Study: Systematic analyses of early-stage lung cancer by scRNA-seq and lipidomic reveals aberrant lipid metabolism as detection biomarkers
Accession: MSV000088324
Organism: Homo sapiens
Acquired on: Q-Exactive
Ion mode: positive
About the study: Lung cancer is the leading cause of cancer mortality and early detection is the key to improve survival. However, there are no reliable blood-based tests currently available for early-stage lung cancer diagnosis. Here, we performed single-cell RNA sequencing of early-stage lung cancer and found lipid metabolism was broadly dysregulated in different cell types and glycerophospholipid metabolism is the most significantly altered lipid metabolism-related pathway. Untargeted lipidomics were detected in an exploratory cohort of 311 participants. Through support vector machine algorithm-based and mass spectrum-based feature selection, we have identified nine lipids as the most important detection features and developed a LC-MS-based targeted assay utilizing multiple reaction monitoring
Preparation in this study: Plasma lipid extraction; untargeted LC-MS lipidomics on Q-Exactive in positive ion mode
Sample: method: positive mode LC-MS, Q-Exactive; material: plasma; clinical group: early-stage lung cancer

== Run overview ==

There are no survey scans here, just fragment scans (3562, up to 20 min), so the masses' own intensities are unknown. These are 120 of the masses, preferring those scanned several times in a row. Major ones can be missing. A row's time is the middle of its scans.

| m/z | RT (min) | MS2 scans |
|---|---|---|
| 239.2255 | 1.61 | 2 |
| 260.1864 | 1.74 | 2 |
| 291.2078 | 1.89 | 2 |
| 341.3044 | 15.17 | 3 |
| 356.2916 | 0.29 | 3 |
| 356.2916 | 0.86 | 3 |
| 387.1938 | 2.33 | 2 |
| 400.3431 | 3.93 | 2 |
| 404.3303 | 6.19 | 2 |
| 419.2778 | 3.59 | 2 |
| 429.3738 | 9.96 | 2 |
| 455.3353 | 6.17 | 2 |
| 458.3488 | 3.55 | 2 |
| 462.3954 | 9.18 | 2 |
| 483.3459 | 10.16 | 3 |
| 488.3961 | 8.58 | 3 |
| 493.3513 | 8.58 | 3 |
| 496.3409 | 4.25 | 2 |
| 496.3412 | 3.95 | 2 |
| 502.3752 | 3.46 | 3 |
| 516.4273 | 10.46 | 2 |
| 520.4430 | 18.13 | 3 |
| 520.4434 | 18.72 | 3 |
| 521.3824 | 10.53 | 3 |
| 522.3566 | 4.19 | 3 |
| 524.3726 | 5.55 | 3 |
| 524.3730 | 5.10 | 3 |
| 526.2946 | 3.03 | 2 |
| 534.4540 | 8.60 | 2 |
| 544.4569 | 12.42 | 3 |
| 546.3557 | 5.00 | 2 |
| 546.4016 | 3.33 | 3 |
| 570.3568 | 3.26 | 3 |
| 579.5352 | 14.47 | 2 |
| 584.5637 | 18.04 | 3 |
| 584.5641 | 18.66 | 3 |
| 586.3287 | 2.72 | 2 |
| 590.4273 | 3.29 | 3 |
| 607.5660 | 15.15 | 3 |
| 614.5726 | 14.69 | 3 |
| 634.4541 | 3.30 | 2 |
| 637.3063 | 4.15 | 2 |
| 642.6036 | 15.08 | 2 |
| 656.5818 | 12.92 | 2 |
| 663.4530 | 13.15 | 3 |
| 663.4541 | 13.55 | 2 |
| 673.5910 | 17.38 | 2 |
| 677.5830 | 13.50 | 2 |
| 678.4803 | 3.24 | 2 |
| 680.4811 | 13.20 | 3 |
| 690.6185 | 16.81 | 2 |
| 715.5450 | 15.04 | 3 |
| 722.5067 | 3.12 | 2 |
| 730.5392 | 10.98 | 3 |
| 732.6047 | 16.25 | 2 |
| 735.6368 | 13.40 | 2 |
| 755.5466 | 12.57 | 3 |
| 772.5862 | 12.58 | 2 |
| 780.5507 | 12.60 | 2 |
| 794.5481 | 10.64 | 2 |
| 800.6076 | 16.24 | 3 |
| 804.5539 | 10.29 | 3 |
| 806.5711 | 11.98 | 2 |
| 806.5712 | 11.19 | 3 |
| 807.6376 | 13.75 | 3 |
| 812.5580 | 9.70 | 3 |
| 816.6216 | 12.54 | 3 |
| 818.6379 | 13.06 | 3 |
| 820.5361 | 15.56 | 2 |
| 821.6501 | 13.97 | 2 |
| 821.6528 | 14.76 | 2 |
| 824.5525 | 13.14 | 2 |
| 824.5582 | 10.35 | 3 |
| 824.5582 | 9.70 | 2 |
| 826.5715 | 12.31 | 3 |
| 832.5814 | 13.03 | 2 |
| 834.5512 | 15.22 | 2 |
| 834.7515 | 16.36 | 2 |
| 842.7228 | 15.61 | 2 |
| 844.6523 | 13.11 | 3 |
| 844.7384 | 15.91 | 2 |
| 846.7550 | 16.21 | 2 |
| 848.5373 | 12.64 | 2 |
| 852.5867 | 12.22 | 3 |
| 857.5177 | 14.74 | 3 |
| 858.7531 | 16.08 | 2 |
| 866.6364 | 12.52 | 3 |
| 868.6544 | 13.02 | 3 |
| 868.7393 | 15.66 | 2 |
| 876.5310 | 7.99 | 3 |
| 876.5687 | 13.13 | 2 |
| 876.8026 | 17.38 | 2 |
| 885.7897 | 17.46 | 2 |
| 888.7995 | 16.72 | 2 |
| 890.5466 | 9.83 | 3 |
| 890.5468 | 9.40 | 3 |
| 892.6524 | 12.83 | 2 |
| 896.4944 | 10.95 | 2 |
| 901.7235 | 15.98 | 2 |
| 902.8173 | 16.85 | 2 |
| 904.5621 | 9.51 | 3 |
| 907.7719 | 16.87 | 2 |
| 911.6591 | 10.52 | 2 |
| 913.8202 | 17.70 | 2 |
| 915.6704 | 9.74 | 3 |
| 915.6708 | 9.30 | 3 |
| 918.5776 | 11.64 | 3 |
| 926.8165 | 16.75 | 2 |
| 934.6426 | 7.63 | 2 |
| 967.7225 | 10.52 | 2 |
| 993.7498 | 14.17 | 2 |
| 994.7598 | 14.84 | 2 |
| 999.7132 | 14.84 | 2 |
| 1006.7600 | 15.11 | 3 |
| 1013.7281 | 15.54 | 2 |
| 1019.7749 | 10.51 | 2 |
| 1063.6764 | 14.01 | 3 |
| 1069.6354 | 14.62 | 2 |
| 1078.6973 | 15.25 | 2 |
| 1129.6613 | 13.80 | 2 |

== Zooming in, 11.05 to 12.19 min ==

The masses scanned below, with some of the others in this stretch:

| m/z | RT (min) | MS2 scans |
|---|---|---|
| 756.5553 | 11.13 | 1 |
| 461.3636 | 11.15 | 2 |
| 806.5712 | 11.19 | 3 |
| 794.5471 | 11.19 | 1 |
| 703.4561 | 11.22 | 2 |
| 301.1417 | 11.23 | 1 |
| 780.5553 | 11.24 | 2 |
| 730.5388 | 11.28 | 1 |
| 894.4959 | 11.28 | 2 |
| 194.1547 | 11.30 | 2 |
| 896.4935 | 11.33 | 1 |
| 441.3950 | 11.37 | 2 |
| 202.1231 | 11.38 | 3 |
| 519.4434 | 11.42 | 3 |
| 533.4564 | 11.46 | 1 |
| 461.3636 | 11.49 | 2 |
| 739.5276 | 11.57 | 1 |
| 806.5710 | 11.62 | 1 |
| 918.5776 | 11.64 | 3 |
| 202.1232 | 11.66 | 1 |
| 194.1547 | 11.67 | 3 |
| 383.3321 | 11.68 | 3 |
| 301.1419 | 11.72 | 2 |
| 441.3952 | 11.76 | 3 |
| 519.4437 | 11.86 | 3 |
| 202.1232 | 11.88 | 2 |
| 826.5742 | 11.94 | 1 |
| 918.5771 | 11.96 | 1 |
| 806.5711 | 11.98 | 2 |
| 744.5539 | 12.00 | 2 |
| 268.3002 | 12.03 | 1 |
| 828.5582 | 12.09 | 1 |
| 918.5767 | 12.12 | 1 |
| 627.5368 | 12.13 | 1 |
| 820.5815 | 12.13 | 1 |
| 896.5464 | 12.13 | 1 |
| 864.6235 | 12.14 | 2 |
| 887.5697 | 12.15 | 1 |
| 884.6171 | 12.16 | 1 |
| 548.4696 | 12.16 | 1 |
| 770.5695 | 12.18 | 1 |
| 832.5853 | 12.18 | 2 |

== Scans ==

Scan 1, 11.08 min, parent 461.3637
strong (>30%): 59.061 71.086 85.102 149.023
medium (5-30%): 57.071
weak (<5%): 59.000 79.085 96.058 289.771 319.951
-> C29H49O4+; most likely C29H48O4 as [M+H]+. No structure assigned. Class: Benzene and substituted derivatives.
Fragment ions: 57.071: C4H9+ | 71.086: C5H11+ | 85.102: C6H13+ | 149.023: C8H5O3+
Candidates for C29H48O4 [M+H]+, with the chance of each: 10% CC(C)CCCCCCCCOC(=O)c1ccccc1C(=O)OCCCCCCCC(C)C | 8% 1-O-decyl 2-O-undecyl benzene-1,2-dicarboxylate, CCCCCCCCCCCOC(=O)c1ccccc1C(=O)OCCCCCCCCCC | 5% CC(C)CCCCCCCCCCOC(=O)c1ccccc1C(=O)OCCCCCC(C)C | 4% 1-O-decyl 2-O-(9-methyldecyl) benzene-1,2-dicarboxylate, CCCCCCCCCCOC(=O)c1ccccc1C(=O)OCCCCCCCCC(C)C | 3% 2-O-(8-methylnonyl) 1-O-undecyl benzene-1,2-dicarboxylate, CCCCCCCCCCCOC(=O)c1ccccc1C(=O)OCCCCCCCC(C)C | 70% something else

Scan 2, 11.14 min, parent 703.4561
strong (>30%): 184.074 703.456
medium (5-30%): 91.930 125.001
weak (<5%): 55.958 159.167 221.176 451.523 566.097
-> Tentative formulas, best first: C37H68O10P+, score 0.08. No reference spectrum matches.

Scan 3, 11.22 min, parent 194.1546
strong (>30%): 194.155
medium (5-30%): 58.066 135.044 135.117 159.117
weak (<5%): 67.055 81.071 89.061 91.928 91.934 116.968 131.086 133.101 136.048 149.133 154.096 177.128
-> C12H20NO+; most likely C12H19NO as [M+H]+. No structure assigned.

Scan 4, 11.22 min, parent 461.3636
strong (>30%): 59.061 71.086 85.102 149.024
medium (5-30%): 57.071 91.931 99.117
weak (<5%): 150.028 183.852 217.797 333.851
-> C29H49O4+; most likely C29H48O4 as [M+H]+. No structure assigned.
Fragment ions: 57.071: C4H9+ | 71.086: C5H11+ | 85.102: C6H13+ | 99.117: C7H15+ | 149.024: C8H5O3+
Candidates for C29H48O4 [M+H]+, with the chance of each: 10% CC(C)CCCCCCCCOC(=O)c1ccccc1C(=O)OCCCCCCCC(C)C | 8% 1-O-decyl 2-O-undecyl benzene-1,2-dicarboxylate, CCCCCCCCCCCOC(=O)c1ccccc1C(=O)OCCCCCCCCCC | 5% CC(C)CCCCCCCCCCOC(=O)c1ccccc1C(=O)OCCCCCC(C)C | 4% 1-O-decyl 2-O-(9-methyldecyl) benzene-1,2-dicarboxylate, CCCCCCCCCCOC(=O)c1ccccc1C(=O)OCCCCCCCCC(C)C | 3% 2-O-(8-methylnonyl) 1-O-undecyl benzene-1,2-dicarboxylate, CCCCCCCCCCCOC(=O)c1ccccc1C(=O)OCCCCCCCC(C)C | 70% something else

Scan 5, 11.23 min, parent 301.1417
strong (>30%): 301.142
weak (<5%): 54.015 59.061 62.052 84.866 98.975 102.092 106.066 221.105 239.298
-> By mass alone: 106.066 C7H8N+, 102.092 C5H12NO+, 59.061 C2H7N2+. Tentative formulas, best first: C14H17N6O2+, score 0.10. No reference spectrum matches.

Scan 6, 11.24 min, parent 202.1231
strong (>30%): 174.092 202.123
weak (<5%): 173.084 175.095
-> [M+H]+ of C13H15NO; best candidate, uncertain: 6-ethoxy-2,4-dimethylquinoline, CCOc1ccc2nc(C)cc(C)c2c1.
Fragment ions: 174.092: C11H12NO+ (loss of C2H4) | 202.123: precursor
Candidates for C13H15NO [M+H]+, with the chance of each: 67% 6-ethoxy-2,4-dimethylquinoline, CCOc1ccc2nc(C)cc(C)c2c1 | 33% something else

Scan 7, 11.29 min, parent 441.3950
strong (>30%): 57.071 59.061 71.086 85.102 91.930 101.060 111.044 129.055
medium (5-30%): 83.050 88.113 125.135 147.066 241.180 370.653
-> C27H53O4+; most likely C27H52O4 as [M+H]+. No structure assigned. Class: Fatty Acyls.
Fragment ions: 57.071: C4H9+ | 71.086: C5H11+ | 83.050: C5H7O+ | 85.102: C6H13+ | 101.060: C5H9O2+ | 111.044: C6H7O2+ | 129.055: C6H9O3+ | 147.066: C6H11O4+ | 241.180: C14H25O3+
Candidates for C27H52O4 [M+H]+, with the chance of each: 14% CCCCCCCCCCCCCOC(=O)CCCCC(=O)OCCCCCCCC (in silico) | 86% something else

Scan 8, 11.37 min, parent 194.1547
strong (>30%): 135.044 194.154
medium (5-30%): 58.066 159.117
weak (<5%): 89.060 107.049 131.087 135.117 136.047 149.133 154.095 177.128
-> C12H20NO+; most likely C12H19NO as [M+H]+. No structure assigned.

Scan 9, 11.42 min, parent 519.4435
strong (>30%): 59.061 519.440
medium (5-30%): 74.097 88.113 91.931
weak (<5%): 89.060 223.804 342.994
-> The ion is C31H60NaO4+. Another ion of the same compound would help confirm this. Much of the strong signal is not assigned to this ion.

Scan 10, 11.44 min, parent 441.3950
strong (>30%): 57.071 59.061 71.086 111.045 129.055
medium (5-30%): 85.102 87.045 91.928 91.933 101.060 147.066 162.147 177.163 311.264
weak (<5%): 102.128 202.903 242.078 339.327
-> C27H53O4+; most likely C27H52O4 as [M+H]+. No structure assigned. Class: Fatty Acyls.
Fragment ions: 57.071: C4H9+ | 71.086: C5H11+ | 85.102: C6H13+ | 87.045: C4H7O2+ | 101.060: C5H9O2+ | 111.045: C6H7O2+ | 129.055: C6H9O3+ | 147.066: C6H11O4+ | 339.327: C22H43O2+
Candidates for C27H52O4 [M+H]+, with the chance of each: 14% CCCCCCCCCCCCCOC(=O)CCCCC(=O)OCCCCCCCC (in silico) | 86% something else

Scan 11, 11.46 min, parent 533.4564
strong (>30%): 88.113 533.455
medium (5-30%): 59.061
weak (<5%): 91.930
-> The ion is C32H62NaO4+. Another ion of the same compound would help confirm this. Much of the strong signal is not assigned to this ion.

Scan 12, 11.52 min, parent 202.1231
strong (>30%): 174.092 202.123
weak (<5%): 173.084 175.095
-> [M+H]+ of C13H15NO; best candidate, uncertain: 6-ethoxy-2,4-dimethylquinoline, CCOc1ccc2nc(C)cc(C)c2c1. Class: Quinolines and derivatives.
Fragment ions: 174.092: C11H12NO+ (loss of C2H4) | 202.123: precursor
Candidates for C13H15NO [M+H]+, with the chance of each: 67% 6-ethoxy-2,4-dimethylquinoline, CCOc1ccc2nc(C)cc(C)c2c1 | 33% something else

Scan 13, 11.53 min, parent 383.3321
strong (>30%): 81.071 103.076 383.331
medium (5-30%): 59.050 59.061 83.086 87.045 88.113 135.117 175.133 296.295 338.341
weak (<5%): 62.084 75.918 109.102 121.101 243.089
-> By mass alone: 121.101 C9H13+, 109.102 C8H13+, 88.113 C5H14N+, 87.045 C4H7O2+, 83.086 C6H11+, 81.071 C6H9+, 59.061 C2H7N2+, 59.050 C3H7O+. No formula scored well. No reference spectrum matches.

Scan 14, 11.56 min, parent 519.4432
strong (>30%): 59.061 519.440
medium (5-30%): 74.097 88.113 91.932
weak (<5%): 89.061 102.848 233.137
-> The ion is C31H60NaO4+. Another ion of the same compound would help confirm this. Much of the strong signal is not assigned to this ion.

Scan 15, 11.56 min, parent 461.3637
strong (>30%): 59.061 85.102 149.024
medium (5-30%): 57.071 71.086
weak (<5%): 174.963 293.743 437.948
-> The ion is C29H49O4+. A better scan would help confirm this.
Fragment ions: 57.071: C4H9+ | 71.086: C5H11+ | 85.102: C6H13+ | 149.024: C8H5O3+

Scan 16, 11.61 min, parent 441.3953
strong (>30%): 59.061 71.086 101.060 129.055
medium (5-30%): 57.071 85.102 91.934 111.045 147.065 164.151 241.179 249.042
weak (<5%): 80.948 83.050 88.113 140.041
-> C27H53O4+; most likely C27H52O4 as [M+H]+. No structure assigned. Class: Fatty Acyls.
Fragment ions: 57.071: C4H9+ | 71.086: C5H11+ | 83.050: C5H7O+ | 85.102: C6H13+ | 101.060: C5H9O2+ | 111.045: C6H7O2+ | 129.055: C6H9O3+ | 147.065: C6H11O4+
Candidates for C27H52O4 [M+H]+, with the chance of each: 14% CCCCCCCCCCCCCOC(=O)CCCCC(=O)OCCCCCCCC (in silico) | 86% something else

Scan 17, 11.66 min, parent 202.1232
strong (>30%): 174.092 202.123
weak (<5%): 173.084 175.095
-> [M+H]+ of C13H15NO; best candidate, uncertain: 6-ethoxy-2,4-dimethylquinoline, CCOc1ccc2nc(C)cc(C)c2c1. Class: Quinolines and derivatives.
Fragment ions: 174.092: C11H12NO+ (loss of C2H4) | 202.123: precursor
Candidates for C13H15NO [M+H]+, with the chance of each: 67% 6-ethoxy-2,4-dimethylquinoline, CCOc1ccc2nc(C)cc(C)c2c1 | 33% something else

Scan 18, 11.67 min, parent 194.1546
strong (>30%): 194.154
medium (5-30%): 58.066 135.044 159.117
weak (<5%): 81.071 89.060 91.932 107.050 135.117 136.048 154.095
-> C12H20NO+; most likely C12H19NO as [M+H]+. No structure assigned.

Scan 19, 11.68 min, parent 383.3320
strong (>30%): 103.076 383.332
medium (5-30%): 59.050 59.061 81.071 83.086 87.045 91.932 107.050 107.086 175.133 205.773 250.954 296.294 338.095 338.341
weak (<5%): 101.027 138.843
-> By mass alone: 107.086 C8H11+, 87.045 C4H7O2+, 83.086 C6H11+, 81.071 C6H9+, 59.061 C2H7N2+, 59.050 C3H7O+. No formula scored well. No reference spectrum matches.

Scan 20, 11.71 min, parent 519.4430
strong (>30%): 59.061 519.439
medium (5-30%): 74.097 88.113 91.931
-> Best ion formula, uncertain: C31H60NaO4+. Another ion of the same compound would help confirm this. Much of the strong signal is not assigned to this ion.

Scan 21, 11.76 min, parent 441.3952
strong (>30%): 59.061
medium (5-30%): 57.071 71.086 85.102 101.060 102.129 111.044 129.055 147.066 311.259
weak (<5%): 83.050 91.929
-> C27H53O4+; most likely C27H52O4 as [M+H]+. No structure assigned. Class: Fatty Acyls.
Fragment ions: 57.071: C4H9+ | 71.086: C5H11+ | 85.102: C6H13+ | 101.060: C5H9O2+ | 111.044: C6H7O2+ | 129.055: C6H9O3+ | 147.066: C6H11O4+ | 311.259: C19H35O3+
Candidates for C27H52O4 [M+H]+, with the chance of each: 14% CCCCCCCCCCCCCOC(=O)CCCCC(=O)OCCCCCCCC (in silico) | 86% something else

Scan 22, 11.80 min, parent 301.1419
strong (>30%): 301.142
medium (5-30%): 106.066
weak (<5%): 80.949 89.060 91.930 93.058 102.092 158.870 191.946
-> By mass alone: 106.066 C7H8N+, 89.060 C4H9O2+. No formula scored well. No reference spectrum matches.

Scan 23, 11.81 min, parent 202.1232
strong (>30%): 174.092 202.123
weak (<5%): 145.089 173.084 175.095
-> [M+H]+ of C13H15NO; best candidate, uncertain: 6-ethoxy-2,4-dimethylquinoline, CCOc1ccc2nc(C)cc(C)c2c1. Class: Quinolines and derivatives.
Fragment ions: 174.092: C11H12NO+ (loss of C2H4) | 202.123: precursor
Candidates for C13H15NO [M+H]+, with the chance of each: 67% 6-ethoxy-2,4-dimethylquinoline, CCOc1ccc2nc(C)cc(C)c2c1 | 33% something else

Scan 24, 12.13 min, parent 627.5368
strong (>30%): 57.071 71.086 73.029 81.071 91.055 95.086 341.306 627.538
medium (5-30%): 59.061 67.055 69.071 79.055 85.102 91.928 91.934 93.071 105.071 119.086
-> Best ion formula, uncertain: C41H71O4+.
Fragment ions: 57.071: C4H9+ | 67.055: C5H7+ | 69.071: C5H9+ | 71.086: C5H11+ | 73.029: C3H5O2+ | 79.055: C6H7+ | 81.071: C6H9+ | 85.102: C6H13+ | 91.055: C7H7+ | 93.071: C7H9+ | 95.086: C7H11+ | 105.071: C8H9+ | 119.086: C9H11+ | 341.306: C21H41O3+ | 627.538: precursor

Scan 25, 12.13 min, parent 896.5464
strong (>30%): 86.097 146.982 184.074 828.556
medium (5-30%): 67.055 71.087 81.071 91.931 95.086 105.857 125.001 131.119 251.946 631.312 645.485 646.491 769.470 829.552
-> By mass alone: 95.086 C7H11+, 86.097 C5H12N+, 81.071 C6H9+, 71.087 C5H11+, 67.055 C5H7+. No formula scored well. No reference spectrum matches.

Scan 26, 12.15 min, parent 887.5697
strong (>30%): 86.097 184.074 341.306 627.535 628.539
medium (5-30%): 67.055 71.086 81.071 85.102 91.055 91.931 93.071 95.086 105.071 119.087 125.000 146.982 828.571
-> By mass alone: 119.087 C9H11+, 105.071 C8H9+, 95.086 C7H11+, 93.071 C7H9+, 91.055 C7H7+, 86.097 C5H12N+, 85.102 C6H13+, 81.071 C6H9+, 71.086 C5H11+, 67.055 C5H7+. No formula scored well. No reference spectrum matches.

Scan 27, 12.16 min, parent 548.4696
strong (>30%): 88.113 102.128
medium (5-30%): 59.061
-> By mass alone: 102.128 C6H16N+, 88.113 C5H14N+, 59.061 C2H7N2+. No formula scored well. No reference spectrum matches.

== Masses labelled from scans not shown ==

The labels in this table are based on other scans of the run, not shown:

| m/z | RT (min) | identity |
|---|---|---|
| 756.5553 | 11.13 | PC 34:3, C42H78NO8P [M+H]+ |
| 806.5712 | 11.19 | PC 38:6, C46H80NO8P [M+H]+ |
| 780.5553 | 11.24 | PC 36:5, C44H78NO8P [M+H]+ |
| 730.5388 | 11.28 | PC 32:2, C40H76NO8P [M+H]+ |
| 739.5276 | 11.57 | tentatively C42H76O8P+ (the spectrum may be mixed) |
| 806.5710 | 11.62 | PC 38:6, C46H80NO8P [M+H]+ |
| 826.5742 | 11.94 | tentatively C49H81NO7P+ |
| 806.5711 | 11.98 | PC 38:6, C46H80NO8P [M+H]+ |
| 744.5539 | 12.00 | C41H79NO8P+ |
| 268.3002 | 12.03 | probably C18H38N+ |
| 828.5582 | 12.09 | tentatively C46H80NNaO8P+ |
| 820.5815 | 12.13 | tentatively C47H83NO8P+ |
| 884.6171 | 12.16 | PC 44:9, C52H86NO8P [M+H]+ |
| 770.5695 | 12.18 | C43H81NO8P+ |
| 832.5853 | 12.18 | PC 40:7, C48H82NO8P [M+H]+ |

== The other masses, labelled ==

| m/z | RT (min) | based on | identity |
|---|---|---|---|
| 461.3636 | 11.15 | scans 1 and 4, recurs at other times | probably C29H48O4 [M+H]+ (perhaps background, or a peak's tail) |
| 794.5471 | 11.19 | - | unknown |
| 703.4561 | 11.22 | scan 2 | unknown |
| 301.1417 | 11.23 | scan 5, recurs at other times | unknown (perhaps background, or a peak's tail) |
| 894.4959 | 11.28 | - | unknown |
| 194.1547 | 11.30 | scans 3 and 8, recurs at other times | probably C12H19NO [M+H]+ (perhaps background, or a peak's tail) |
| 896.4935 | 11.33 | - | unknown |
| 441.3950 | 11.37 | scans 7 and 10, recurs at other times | probably C27H52O4 [M+H]+ (perhaps background, or a peak's tail) |
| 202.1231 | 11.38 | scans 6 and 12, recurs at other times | tentatively 6-ethoxy-2,4-dimethylquinoline, C13H15NO [M+H]+ (perhaps background, or a peak's tail) |
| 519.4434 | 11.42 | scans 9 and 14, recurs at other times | probably C31H60NaO4+ (the spectrum may be mixed) (perhaps background, or a peak's tail) |
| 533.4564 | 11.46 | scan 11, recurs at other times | probably C32H62NaO4+ (the spectrum may be mixed) (perhaps background, or a peak's tail) |
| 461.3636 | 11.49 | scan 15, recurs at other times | probably C29H49O4+ (perhaps background, or a peak's tail) |
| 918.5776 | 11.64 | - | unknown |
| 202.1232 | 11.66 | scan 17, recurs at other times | tentatively 6-ethoxy-2,4-dimethylquinoline, C13H15NO [M+H]+ (perhaps background, or a peak's tail) |
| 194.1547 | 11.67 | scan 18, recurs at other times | probably C12H19NO [M+H]+ (perhaps background, or a peak's tail) |
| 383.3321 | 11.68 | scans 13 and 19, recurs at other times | unknown (perhaps background, or a peak's tail) |
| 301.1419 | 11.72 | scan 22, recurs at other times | unknown (perhaps background, or a peak's tail) |
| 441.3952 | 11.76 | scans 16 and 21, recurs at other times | probably C27H52O4 [M+H]+ (perhaps background, or a peak's tail) |
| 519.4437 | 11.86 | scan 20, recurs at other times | tentatively C31H60NaO4+ (the spectrum may be mixed) (perhaps background, or a peak's tail) |
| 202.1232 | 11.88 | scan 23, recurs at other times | tentatively 6-ethoxy-2,4-dimethylquinoline, C13H15NO [M+H]+ (perhaps background, or a peak's tail) |
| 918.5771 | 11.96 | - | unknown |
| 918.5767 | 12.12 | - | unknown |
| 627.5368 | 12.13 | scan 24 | tentatively C41H71O4+ |
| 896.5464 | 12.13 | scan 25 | unknown |
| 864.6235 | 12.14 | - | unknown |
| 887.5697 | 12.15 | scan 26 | unknown |
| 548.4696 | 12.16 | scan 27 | unknown |